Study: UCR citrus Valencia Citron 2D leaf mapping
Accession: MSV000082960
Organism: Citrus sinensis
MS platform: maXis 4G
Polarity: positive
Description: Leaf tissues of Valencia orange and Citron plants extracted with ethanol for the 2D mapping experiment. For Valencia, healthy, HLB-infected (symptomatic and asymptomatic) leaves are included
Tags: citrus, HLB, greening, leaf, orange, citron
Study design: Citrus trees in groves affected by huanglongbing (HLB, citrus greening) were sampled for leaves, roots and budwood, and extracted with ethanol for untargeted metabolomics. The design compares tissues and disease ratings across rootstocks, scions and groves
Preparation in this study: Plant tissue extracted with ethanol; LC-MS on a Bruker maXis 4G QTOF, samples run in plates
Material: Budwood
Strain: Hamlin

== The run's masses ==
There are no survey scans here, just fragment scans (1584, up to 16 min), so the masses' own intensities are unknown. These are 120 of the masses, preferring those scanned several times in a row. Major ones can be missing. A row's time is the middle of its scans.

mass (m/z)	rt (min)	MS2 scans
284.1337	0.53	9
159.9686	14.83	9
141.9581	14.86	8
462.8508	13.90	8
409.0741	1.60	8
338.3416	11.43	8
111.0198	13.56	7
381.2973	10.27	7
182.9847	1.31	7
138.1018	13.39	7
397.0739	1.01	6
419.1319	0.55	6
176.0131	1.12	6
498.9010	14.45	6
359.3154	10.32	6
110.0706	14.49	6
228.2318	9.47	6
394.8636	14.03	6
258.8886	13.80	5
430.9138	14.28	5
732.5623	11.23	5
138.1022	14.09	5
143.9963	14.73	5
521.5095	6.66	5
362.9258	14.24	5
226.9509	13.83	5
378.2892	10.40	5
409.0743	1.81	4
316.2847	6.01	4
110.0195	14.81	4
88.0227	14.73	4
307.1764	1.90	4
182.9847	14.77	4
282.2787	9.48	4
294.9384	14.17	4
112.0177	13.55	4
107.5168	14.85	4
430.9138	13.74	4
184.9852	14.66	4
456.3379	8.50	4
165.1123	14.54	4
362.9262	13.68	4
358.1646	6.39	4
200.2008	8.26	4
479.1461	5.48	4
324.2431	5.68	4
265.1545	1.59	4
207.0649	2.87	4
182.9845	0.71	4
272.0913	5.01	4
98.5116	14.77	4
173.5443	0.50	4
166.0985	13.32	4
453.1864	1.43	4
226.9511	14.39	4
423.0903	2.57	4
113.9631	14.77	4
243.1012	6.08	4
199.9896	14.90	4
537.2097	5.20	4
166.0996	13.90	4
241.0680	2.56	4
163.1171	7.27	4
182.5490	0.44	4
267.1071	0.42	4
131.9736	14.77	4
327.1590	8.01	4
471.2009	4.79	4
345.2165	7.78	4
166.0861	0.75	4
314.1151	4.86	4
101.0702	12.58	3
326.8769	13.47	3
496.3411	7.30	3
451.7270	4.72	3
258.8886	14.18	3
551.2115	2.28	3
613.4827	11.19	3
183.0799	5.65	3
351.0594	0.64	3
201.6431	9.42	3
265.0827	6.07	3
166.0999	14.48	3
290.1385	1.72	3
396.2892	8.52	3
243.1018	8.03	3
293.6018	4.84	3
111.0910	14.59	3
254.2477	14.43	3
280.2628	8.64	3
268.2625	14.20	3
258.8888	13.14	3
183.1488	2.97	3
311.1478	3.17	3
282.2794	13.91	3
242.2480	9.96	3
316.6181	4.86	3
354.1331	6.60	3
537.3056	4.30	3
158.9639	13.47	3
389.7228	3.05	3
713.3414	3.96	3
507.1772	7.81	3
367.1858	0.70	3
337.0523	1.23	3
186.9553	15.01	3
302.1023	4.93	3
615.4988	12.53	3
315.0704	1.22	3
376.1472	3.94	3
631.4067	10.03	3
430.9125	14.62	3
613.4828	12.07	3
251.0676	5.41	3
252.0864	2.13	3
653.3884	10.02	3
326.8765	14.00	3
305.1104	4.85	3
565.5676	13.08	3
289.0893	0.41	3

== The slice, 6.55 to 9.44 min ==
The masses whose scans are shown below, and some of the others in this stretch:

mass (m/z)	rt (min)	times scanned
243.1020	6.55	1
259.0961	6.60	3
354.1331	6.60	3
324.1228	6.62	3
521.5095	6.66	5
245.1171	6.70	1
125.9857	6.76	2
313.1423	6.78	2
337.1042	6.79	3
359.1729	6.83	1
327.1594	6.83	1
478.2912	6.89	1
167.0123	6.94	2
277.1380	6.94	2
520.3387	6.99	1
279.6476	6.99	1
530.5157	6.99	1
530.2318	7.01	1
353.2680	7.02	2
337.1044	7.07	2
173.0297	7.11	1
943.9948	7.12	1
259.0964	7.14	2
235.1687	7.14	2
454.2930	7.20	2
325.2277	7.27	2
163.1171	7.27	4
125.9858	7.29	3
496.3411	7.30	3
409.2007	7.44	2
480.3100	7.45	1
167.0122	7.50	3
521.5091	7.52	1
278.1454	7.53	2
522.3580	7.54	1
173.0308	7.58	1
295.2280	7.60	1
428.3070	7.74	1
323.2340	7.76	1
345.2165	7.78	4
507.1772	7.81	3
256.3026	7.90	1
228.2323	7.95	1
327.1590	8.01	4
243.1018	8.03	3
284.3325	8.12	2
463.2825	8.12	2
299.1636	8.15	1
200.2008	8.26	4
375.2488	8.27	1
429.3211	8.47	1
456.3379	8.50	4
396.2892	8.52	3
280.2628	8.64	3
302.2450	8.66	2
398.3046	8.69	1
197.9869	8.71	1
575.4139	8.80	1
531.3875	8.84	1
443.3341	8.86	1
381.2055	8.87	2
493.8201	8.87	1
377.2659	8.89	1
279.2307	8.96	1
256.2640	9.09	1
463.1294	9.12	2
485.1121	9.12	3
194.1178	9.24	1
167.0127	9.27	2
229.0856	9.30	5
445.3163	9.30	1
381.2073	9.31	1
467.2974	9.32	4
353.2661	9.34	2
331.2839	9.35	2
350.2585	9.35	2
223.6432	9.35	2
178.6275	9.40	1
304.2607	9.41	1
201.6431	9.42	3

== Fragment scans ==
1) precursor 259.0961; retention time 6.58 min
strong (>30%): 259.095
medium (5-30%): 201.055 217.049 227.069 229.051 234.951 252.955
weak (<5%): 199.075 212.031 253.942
Best ion formula, uncertain: C15H15O4+.

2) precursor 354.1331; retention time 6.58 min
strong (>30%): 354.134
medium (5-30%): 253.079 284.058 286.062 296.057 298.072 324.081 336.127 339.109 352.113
Best ion formula, uncertain: C20H20NO5+.

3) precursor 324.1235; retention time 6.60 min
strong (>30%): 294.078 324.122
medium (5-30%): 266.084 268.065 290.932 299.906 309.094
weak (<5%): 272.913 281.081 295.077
Best ion formula, uncertain: C19H18NO4+.

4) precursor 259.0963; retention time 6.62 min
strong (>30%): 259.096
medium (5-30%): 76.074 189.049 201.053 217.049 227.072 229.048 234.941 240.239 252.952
Best ion formula, uncertain: C15H15O4+.

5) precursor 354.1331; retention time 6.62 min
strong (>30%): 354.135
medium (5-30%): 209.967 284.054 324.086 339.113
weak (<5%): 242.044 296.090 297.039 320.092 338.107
Best ion formula, uncertain: C20H20NO5+.

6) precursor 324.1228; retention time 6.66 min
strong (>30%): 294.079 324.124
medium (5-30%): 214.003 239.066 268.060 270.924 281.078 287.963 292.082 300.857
Best ion formula, uncertain: C19H18NO4+.

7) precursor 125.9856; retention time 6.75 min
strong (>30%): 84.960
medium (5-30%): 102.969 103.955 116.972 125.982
Probably not a sample metabolite as such: calcium adduct ion, CaC3H4NO2+. (p = 0.61)

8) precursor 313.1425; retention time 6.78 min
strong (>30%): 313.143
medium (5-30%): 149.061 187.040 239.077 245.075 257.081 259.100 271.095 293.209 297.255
Likely formula C19H20O4 ([M+H]+, ion C19H21O4+).

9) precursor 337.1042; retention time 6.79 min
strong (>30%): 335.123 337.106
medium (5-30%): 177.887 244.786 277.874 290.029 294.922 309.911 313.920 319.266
Best ion formula, uncertain: C20H17O5+. This scan alone may not settle the call.

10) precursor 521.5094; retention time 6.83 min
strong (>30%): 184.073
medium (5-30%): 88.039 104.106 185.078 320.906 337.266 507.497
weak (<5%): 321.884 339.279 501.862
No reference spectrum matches. No confident formula. By mass alone: 104.106 C5H14NO+, 88.039 C3H6NO2+.

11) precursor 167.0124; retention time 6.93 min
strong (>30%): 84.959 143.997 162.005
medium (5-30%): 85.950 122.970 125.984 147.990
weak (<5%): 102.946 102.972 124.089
Likely inorganic or metal-containing ion. (p = 0.80)

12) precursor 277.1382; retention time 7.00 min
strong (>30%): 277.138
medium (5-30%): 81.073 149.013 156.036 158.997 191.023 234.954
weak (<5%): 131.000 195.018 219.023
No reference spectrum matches. No confident formula.

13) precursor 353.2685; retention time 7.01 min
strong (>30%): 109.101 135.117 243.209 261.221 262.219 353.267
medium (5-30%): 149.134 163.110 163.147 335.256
A weak lead: MG 18:3, C21H36O4, [M+H]+. (p = 0.58).
Annotated peaks:
353.267 C21H37O4+ (precursor)
335.256 C21H35O3+ loss of H2O
261.221 C18H29O+ loss of C3H8O3
243.209 C18H27+
163.147 C12H19+
163.110 C11H15O+
135.117 C10H15+
109.101 C8H13+

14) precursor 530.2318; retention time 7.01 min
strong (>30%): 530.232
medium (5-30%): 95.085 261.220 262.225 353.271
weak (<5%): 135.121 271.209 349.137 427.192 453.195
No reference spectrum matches. No confident formula. By mass alone: 95.085 C7H11+.

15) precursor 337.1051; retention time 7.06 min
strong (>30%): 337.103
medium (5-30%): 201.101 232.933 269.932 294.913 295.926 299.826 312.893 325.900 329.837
Best ion formula, uncertain: C18H18NaO5+. Another ion of the same compound would help confirm this.

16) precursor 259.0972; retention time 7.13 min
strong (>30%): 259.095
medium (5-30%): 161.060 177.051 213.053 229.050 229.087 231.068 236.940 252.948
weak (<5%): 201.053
Best ion formula, uncertain: C15H15O4+.

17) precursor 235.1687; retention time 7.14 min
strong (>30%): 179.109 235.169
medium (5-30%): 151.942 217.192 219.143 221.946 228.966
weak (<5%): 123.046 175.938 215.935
Likely formula C15H22O2 ([M+H]+, ion C15H23O2+).

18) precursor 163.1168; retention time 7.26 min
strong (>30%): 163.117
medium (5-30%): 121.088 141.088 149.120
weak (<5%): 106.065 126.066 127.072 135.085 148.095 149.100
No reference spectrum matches. No confident formula. Losses from the precursor: C2H4 to 135.085.

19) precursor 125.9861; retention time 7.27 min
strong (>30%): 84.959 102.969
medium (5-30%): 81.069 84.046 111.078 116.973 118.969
Probably not a sample metabolite as such: calcium adduct ion, CaC3H4NO2+. (p = 0.65)

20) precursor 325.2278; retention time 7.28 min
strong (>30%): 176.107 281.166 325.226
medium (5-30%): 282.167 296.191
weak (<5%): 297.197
Best ion formula, uncertain: C21H29N2O+. This scan alone may not settle the call. (p = 0.82).
Annotated peaks:
325.226 C21H29N2O+ (precursor)
297.197 C19H25N2O+ loss of C2H4
281.166 C18H21N2O+ loss of C3H8
176.107 C11H14NO+

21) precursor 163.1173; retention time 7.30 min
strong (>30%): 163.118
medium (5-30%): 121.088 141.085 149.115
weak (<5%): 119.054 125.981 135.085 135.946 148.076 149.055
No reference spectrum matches. No confident formula. Losses from the precursor: C2H4 to 135.085.

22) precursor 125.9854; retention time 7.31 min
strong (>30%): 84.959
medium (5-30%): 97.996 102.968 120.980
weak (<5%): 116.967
Probably not a sample metabolite as such: calcium adduct ion, CaC3H4NO2+. (p = 0.89)

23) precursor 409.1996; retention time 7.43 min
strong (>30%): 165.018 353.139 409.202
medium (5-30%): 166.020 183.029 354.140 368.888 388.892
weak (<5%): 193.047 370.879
Likely formula C25H28O5 ([M+H]+, ion C25H29O5+). This scan alone may not settle the call. (p = 0.82).
Candidates for C25H28O5 [M+H]+, with the chance of each:
Euchrestaflavanone A, CC(C)=CCc1cc(C2CC(=O)c3c(O)cc(O)c(CC=C(C)C)c3O2)ccc1O, p=0.17
Sophoraflavanone a, CC(C)=CCCC(C)=CCc1c(O)cc(O)c2c1OC(c1ccc(O)cc1)CC2=O, p=0.05
other, p=0.78
Annotated peaks:
409.202 C25H29O5+ (precursor)
353.139 C21H21O5+ loss of C4H8
193.047 C10H9O4+
183.029 C8H7O5+
165.018 C8H5O4+

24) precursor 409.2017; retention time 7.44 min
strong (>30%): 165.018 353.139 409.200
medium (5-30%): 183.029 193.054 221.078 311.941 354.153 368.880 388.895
Likely formula C25H28O5 ([M+H]+, ion C25H29O5+). (p = 0.88).
Candidates for C25H28O5 [M+H]+, with the chance of each:
Euchrestaflavanone A, CC(C)=CCc1cc(C2CC(=O)c3c(O)cc(O)c(CC=C(C)C)c3O2)ccc1O, p=0.07
Sophoraflavanone a, CC(C)=CCCC(C)=CCc1c(O)cc(O)c2c1OC(c1ccc(O)cc1)CC2=O, p=0.05
other, p=0.88
Annotated peaks:
409.200 C25H29O5+ (precursor)
353.139 C21H21O5+ loss of C4H8
183.029 C8H7O5+
165.018 C8H5O4+

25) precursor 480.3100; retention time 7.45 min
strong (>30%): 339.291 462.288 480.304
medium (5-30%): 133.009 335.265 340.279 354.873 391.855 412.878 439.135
lysophosphatidylethanolamine; LPE 18:1; C23H46NO7P; [M+H]+.
Annotated peaks:
480.304 C23H47NO7P+ (precursor)
339.291 C21H39O3+

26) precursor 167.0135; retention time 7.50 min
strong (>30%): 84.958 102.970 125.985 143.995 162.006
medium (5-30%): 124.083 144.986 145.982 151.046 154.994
Probably not a sample metabolite as such: manganese adduct ion, MnC6H10NO+. (p = 0.63)

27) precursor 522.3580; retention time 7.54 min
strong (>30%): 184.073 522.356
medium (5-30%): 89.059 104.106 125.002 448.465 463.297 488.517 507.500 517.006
Fragments are those of a lysophosphatidylcholine. Mass fits LPC 18:1, C26H52NO7P, as [M+H]+.
Annotated peaks:
522.356 C26H53NO7P+ (precursor)
184.073 C5H15NO4P+
104.106 C5H14NO+

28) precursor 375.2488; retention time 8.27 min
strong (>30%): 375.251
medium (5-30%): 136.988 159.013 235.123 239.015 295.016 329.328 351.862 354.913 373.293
Composition C21H36NaO4+; not identified further. Another ion of the same compound would help confirm this. Some main peaks are unassigned, so the spectrum may be mixed.

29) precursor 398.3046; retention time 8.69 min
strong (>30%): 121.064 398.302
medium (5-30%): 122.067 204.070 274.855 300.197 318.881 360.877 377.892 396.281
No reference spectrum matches. Formula candidates: C26H40NO2+, score 0.19.

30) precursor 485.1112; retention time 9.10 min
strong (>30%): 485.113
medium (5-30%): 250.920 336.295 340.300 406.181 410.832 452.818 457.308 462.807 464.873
Best ion formula, uncertain: C23H21F3N2NaO3S+. Another ion of the same compound would help confirm this.

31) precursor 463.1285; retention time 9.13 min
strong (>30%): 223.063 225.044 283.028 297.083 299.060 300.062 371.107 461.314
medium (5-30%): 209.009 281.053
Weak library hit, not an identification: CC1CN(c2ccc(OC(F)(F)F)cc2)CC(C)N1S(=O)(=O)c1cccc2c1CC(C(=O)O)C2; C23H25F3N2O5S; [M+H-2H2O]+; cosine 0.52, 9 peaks. No confident formula.

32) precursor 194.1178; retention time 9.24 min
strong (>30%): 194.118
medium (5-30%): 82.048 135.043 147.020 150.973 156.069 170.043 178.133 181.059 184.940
Best ion formula, uncertain: C11H16NO2+.

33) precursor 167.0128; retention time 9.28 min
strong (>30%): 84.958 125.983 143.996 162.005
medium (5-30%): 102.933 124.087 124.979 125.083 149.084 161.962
Probably not a sample metabolite as such: calcium adduct ion, CaC5H7N2O2+. This scan alone may not settle the call. (p = 0.84)

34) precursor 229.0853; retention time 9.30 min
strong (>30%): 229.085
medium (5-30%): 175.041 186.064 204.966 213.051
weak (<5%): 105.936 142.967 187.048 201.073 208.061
Composition C14H13O3+; not identified further. This scan alone may not settle the call.

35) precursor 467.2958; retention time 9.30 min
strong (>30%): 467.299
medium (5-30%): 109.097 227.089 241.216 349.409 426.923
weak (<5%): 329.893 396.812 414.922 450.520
Best ion formula, uncertain: C24H44NaO7+. Another ion of the same compound would help confirm this.

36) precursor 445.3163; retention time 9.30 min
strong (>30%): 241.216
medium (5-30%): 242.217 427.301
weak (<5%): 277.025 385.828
Best ion formula, uncertain: C24H45O7+. Another ion of the same compound would help confirm this. (p = 0.59).
Annotated peaks:
427.301 C24H43O6+ loss of H2O
241.216 C15H29O2+

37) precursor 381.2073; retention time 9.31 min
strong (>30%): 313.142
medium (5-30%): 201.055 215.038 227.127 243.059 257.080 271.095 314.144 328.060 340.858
Best ion formula, uncertain: C24H29O4+. This scan alone may not settle the call. (p = 0.75).
Candidates for C24H28O4 [M+H]+, with the chance of each:
Ponfolin, C=CC(C)(C)Oc1c2c(c(C(C)(C)C=C)c3oc(=O)ccc13)OC(C)(C)C=C2, p=0.14
other, p=0.86
Annotated peaks:
313.142 C19H21O4+ loss of C5H8
271.095 C16H15O4+
257.080 C15H13O4+
227.127 C12H19O4+
201.055 C12H9O3+

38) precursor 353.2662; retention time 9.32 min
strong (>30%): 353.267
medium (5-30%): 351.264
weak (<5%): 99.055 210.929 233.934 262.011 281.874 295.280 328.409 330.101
Composition C19H38NaO4+; not identified further. Another ion of the same compound would help confirm this.

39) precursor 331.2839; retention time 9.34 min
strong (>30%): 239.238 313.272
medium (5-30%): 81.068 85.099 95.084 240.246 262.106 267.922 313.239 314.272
A weak lead: MG 16:0, C19H38O4, [M+H]+. (p = 0.60).
Annotated peaks:
313.272 C19H37O3+ loss of H2O
239.238 C16H31O+ loss of C3H8O3
95.084 C7H11+

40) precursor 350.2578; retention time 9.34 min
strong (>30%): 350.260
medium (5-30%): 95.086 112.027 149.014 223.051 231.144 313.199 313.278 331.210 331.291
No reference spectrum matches. No confident formula. By mass alone: 95.086 C7H11+.

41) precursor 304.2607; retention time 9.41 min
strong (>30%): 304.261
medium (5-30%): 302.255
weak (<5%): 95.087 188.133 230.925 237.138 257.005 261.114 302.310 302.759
Composition C18H35NNaO+; not identified further. Another ion of the same compound would help confirm this.

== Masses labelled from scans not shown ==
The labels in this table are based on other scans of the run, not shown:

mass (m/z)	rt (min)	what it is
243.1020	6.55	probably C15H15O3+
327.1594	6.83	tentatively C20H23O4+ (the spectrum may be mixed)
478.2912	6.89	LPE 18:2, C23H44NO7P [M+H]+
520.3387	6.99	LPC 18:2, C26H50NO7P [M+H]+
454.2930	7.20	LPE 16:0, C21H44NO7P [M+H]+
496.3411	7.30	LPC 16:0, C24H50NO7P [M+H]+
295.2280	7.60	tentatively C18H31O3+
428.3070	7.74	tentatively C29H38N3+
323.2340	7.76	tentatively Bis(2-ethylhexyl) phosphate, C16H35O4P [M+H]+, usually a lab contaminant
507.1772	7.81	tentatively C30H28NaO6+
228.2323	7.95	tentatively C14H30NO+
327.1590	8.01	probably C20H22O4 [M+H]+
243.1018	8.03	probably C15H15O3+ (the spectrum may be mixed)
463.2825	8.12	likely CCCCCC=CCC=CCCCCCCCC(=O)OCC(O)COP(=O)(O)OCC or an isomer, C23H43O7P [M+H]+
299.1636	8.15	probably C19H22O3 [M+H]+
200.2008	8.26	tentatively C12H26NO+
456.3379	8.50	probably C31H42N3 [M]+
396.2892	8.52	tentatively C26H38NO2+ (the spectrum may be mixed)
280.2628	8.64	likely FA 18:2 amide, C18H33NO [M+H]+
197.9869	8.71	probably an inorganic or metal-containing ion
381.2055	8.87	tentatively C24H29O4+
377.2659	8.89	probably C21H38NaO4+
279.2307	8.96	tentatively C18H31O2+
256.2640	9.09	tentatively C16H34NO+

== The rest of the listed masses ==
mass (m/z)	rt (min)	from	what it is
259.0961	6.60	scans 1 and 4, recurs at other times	tentatively C15H15O4+ (perhaps background, or a peak's tail)
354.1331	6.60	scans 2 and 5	tentatively C20H20NO5+
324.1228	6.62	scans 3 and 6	tentatively C19H18NO4+
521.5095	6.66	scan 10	no label
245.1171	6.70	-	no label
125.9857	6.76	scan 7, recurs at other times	probably a calcium adduct ion (perhaps background, or a peak's tail)
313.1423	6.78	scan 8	probably C19H20O4 [M+H]+
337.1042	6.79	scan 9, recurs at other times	tentatively C20H17O5+ (perhaps background, or a peak's tail)
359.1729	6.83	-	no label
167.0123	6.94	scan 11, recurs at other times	probably an inorganic or metal-containing ion (perhaps background, or a peak's tail)
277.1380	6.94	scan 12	no label
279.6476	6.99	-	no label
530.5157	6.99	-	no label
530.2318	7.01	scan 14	no label
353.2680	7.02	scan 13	tentatively MG 18:3, C21H36O4 [M+H]+
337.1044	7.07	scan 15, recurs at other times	tentatively C18H18NaO5+ (perhaps background, or a peak's tail)
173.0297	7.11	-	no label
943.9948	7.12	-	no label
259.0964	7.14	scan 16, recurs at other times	tentatively C15H15O4+ (perhaps background, or a peak's tail)
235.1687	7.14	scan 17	probably C15H22O2 [M+H]+
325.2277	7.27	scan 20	tentatively C21H29N2O+
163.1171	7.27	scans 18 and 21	no label
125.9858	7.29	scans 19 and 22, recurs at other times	probably a calcium adduct ion (perhaps background, or a peak's tail)
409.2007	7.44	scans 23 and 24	probably C25H28O5 [M+H]+
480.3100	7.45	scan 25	LPE 18:1, C23H46NO7P [M+H]+
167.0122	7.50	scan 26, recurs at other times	probably a manganese adduct ion (perhaps background, or a peak's tail)
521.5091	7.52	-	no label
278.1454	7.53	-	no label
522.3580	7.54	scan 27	LPC 18:1, C26H52NO7P [M+H]+
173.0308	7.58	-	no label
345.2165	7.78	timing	probably [M+Na]+ of the molecule that gives 323.2340 (tentatively Bis(2-ethylhexyl) phosphate), usually a lab contaminant
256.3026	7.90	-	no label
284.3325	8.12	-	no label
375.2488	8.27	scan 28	probably C21H36NaO4+ (the spectrum may be mixed)
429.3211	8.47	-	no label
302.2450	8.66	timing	probably [M+Na]+ of the molecule that gives 280.2628 (likely FA 18:2 amide)
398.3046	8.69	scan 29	no label
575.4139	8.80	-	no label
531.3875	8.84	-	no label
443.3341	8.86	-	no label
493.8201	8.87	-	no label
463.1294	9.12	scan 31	no label
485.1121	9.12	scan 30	tentatively C23H21F3N2NaO3S+
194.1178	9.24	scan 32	tentatively C11H16NO2+
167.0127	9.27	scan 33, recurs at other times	probably a calcium adduct ion (perhaps background, or a peak's tail)
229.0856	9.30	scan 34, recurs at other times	probably C14H13O3+ (perhaps background, or a peak's tail)
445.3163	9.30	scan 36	tentatively C24H45O7+
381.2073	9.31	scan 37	tentatively C24H29O4+
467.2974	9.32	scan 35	tentatively C24H44NaO7+
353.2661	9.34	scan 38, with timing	probably [M+Na]+ of the molecule that gives 331.2839 (tentatively MG 16:0)
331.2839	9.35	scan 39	tentatively MG 16:0, C19H38O4 [M+H]+
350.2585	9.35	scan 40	no label
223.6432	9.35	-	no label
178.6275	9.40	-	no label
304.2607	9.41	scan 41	probably C18H35NNaO+
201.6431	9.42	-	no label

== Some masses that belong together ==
- At 7.76 min, 2 masses probably come from one molecule, tentatively Bis(2-ethylhexyl) phosphate (C16H35O4P), usually a lab contaminant: 323.2340 [M+H]+ and 345.2165 [M+Na]+.
- At 8.64 min, 2 masses probably come from one molecule, likely FA 18:2 amide (C18H33NO): 280.2628 [M+H]+ and 302.2450 [M+Na]+.
- At 9.35 min, 2 masses probably come from one molecule, tentatively MG 16:0 (C19H38O4): 331.2839 [M+H]+ and 353.2661 [M+Na]+.